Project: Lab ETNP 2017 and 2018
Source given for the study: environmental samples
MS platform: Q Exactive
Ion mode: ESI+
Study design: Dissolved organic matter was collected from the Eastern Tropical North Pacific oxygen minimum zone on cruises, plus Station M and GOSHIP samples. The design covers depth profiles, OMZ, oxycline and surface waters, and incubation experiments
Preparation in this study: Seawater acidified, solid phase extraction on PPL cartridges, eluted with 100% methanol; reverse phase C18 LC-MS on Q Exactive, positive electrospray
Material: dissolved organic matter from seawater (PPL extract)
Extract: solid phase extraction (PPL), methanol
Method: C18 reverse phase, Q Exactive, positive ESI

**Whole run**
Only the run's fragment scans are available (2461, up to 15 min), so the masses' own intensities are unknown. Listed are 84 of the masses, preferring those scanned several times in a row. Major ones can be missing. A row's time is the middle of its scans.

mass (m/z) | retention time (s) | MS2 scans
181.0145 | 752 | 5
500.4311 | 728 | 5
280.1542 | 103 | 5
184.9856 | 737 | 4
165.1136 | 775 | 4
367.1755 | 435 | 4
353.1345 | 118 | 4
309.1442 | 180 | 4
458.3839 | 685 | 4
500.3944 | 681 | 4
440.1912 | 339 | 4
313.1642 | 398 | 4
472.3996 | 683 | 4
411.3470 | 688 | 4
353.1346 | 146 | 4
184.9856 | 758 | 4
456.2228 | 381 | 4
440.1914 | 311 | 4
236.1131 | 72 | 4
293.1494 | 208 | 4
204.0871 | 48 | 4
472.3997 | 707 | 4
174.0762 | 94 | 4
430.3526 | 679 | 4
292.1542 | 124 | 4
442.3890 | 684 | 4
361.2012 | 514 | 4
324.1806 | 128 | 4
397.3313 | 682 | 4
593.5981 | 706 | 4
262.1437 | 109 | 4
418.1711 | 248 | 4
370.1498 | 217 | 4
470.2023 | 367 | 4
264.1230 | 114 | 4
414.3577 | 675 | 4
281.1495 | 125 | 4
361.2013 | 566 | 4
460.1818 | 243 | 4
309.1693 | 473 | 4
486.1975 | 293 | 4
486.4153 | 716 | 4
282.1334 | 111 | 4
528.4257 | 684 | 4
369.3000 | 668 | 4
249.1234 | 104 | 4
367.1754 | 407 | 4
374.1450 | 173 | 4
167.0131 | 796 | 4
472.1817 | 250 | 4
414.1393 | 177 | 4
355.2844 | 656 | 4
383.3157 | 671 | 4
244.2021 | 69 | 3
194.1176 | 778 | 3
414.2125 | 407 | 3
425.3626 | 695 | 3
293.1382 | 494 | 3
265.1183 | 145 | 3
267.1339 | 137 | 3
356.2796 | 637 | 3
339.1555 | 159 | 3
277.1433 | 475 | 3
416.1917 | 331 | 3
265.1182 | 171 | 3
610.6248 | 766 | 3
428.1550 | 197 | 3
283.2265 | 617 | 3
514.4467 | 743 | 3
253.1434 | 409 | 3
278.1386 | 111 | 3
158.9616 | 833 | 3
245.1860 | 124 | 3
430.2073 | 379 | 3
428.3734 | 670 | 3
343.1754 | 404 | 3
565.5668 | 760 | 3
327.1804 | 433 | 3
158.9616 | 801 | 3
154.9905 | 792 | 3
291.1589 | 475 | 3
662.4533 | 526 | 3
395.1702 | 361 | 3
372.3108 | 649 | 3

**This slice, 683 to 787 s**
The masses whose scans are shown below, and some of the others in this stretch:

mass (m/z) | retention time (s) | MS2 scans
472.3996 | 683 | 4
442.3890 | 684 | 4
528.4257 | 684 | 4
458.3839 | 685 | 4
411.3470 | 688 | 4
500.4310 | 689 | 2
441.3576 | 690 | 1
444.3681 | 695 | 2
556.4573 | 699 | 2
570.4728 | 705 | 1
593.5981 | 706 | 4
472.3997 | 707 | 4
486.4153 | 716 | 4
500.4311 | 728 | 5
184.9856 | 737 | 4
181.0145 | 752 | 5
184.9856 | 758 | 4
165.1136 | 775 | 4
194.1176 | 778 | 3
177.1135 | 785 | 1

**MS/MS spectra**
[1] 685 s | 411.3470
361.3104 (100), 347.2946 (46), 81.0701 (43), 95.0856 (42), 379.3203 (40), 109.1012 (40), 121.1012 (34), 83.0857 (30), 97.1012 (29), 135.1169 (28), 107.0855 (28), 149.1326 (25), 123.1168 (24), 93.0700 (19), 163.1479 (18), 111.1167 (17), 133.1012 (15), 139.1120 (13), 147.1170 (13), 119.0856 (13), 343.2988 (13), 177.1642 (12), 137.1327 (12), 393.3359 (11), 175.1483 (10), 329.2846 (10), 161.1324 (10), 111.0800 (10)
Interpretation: Ion C25H47O4+, likely [M+H]+ of C25H46O4; structure open. Estimated probability 0.88.
Peaks: 81.0701 = C6H9+; 83.0857 = C6H11+; 93.0700 = C7H9+; 95.0856 = C7H11+; 97.1012 = C7H13+; 107.0855 = C8H11+; 109.1012 = C8H13+; 111.0800 = C7H11O+; 111.1167 = C8H15+; 119.0856 = C9H11+; 121.1012 = C9H13+; 123.1168 = C9H15+; 133.1012 = C10H13+; 135.1169 = C10H15+; 137.1327 = C10H17+; 139.1120 = C9H15O+; 147.1170 = C11H15+; 149.1326 = C11H17+; 161.1324 = C12H17+; 163.1479 = C12H19+; 175.1483 = C13H19+; 177.1642 = C13H21+; 329.2846 = C23H37O+; 343.2988 = C24H39O+; 347.2946 = C23H39O2+; 361.3104 = C24H41O2+; 379.3203 = C24H43O3+ loss of CH4O; 393.3359 = C25H45O3+ loss of H2O

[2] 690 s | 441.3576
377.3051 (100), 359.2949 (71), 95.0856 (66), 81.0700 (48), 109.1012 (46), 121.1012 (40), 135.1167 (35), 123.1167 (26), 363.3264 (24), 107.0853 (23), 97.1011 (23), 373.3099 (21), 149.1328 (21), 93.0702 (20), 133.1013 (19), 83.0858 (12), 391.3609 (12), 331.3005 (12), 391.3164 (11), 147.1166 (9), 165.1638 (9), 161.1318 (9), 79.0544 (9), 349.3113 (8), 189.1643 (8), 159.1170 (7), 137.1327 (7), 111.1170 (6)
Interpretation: Ion C26H49O5+, likely [M+H]+ of C26H48O5; structure open. Estimated probability 0.93.
Peaks: 79.0544 = C6H7+; 81.0700 = C6H9+; 83.0858 = C6H11+; 93.0702 = C7H9+; 95.0856 = C7H11+; 97.1011 = C7H13+; 107.0853 = C8H11+; 109.1012 = C8H13+; 111.1170 = C8H15+; 121.1012 = C9H13+; 123.1167 = C9H15+; 133.1013 = C10H13+; 135.1167 = C10H15+; 137.1327 = C10H17+; 147.1166 = C11H15+; 149.1328 = C11H17+; 159.1170 = C12H15+; 161.1318 = C12H17+; 165.1638 = C12H21+; 189.1643 = C14H21+; 331.3005 = C23H39O+; 349.3113 = C23H41O2+ loss of C3H8O3; 359.2949 = C24H39O2+; 363.3264 = C24H43O2+ loss of C2H6O3; 373.3099 = C25H41O2+; 377.3051 = C24H41O3+

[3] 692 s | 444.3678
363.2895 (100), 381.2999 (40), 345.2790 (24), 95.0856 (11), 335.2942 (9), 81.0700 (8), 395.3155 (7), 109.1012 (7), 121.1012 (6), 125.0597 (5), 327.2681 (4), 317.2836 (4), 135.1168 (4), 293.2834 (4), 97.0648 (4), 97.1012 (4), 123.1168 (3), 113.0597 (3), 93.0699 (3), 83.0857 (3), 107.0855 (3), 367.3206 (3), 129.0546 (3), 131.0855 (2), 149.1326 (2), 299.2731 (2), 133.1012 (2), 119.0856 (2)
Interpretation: Ion C25H50NO5+, likely [M+NH4]+ of C25H46O5; structure open. Estimated probability 0.98.
Peaks: 81.0700 = C6H9+; 95.0856 = C7H11+; 109.1012 = C8H13+; 121.1012 = C9H13+; 125.0597 = C7H9O2+; 135.1168 = C10H15+; 293.2834 = C20H37O+ loss of C5H13NO4; 317.2836 = C22H37O+; 327.2681 = C23H35O+; 335.2942 = C22H39O2+; 345.2790 = C23H37O2+; 363.2895 = C23H39O3+; 381.2999 = C23H41O4+; 395.3155 = C24H43O4+

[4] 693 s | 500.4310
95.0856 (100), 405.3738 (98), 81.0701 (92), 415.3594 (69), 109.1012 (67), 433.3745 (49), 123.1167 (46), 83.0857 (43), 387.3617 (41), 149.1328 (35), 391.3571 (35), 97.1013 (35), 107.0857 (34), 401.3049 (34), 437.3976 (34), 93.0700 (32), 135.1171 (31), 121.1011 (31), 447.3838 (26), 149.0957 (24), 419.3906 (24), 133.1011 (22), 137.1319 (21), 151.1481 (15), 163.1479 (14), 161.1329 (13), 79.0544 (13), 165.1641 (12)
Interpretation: Ion formula C29H58NO5+; adduct and structure open. Estimated probability 0.99.
Peaks: 79.0544 = C6H7+; 81.0701 = C6H9+; 83.0857 = C6H11+; 93.0700 = C7H9+; 95.0856 = C7H11+; 97.1013 = C7H13+; 107.0857 = C8H11+; 109.1012 = C8H13+; 121.1011 = C9H13+; 123.1167 = C9H15+; 133.1011 = C10H13+; 135.1171 = C10H15+; 137.1319 = C10H17+; 149.0957 = C10H13O+; 149.1328 = C11H17+; 151.1481 = C11H19+; 161.1329 = C12H17+; 163.1479 = C12H19+; 165.1641 = C12H21+; 387.3617 = C27H47O+; 391.3571 = C26H47O2+; 405.3738 = C27H49O2+; 437.3976 = C28H53O3+ loss of CH5NO2; 447.3838 = C29H51O3+ loss of 2 H2O + NH3

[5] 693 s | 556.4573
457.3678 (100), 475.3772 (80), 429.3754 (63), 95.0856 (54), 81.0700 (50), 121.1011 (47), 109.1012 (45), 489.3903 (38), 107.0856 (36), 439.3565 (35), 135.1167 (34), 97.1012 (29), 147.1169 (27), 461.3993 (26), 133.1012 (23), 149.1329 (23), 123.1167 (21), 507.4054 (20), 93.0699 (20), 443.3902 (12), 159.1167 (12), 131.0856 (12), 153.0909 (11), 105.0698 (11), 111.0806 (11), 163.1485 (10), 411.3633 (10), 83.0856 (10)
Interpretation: Ion C32H62NO6+, likely [M+NH4]+ of C32H58O6; structure open. Estimated probability 0.99.
Peaks: 81.0700 = C6H9+; 83.0856 = C6H11+; 93.0699 = C7H9+; 95.0856 = C7H11+; 97.1012 = C7H13+; 105.0698 = C8H9+; 107.0856 = C8H11+; 109.1012 = C8H13+; 111.0806 = C7H11O+; 121.1011 = C9H13+; 123.1167 = C9H15+; 131.0856 = C10H11+; 133.1012 = C10H13+; 135.1167 = C10H15+; 147.1169 = C11H15+; 149.1329 = C11H17+; 153.0909 = C9H13O2+; 159.1167 = C12H15+; 163.1485 = C12H19+; 411.3633 = C29H47O+; 439.3565 = C30H47O2+; 443.3902 = C30H51O2+; 457.3678 = C30H49O3+; 461.3993 = C30H53O3+; 475.3772 = C30H51O4+; 507.4054 = C31H55O5+

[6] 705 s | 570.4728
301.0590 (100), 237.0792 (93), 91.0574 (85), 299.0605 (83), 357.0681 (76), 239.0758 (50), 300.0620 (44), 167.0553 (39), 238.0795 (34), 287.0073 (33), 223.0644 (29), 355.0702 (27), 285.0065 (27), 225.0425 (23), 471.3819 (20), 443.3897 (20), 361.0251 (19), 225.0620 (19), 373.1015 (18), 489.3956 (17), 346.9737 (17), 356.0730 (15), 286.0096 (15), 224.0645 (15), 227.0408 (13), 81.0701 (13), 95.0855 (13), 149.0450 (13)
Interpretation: Ion formula C33H64NO6+; adduct and structure open. A better scan would help confirm this.

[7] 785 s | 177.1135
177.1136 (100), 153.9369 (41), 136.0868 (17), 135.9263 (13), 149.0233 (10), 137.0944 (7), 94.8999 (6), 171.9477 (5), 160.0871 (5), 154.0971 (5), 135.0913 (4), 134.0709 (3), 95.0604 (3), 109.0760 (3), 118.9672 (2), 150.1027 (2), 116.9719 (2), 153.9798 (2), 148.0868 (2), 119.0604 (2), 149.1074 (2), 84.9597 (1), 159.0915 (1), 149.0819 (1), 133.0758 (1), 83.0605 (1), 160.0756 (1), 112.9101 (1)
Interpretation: Ion formula C9H13N4+; adduct and structure open. A better scan would help confirm this.

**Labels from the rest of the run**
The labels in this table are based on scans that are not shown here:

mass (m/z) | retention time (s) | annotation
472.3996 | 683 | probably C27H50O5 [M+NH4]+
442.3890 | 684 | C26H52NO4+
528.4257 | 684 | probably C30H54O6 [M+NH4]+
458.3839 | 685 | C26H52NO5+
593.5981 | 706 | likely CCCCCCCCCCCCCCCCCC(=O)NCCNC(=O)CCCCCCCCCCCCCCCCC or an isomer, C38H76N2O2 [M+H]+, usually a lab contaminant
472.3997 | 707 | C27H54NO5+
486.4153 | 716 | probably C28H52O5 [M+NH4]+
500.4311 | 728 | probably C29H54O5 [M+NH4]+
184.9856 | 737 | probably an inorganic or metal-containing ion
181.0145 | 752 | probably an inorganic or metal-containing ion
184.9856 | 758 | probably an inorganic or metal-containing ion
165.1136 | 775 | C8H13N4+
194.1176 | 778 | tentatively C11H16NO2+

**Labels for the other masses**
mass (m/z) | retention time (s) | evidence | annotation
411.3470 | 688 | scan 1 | probably C25H46O4 [M+H]+
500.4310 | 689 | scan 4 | C29H58NO5+
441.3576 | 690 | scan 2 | probably C26H48O5 [M+H]+
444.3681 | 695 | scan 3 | probably C25H46O5 [M+NH4]+
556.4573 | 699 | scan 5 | probably C32H58O6 [M+NH4]+
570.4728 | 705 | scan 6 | probably C33H64NO6+
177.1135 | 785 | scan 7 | probably C9H13N4+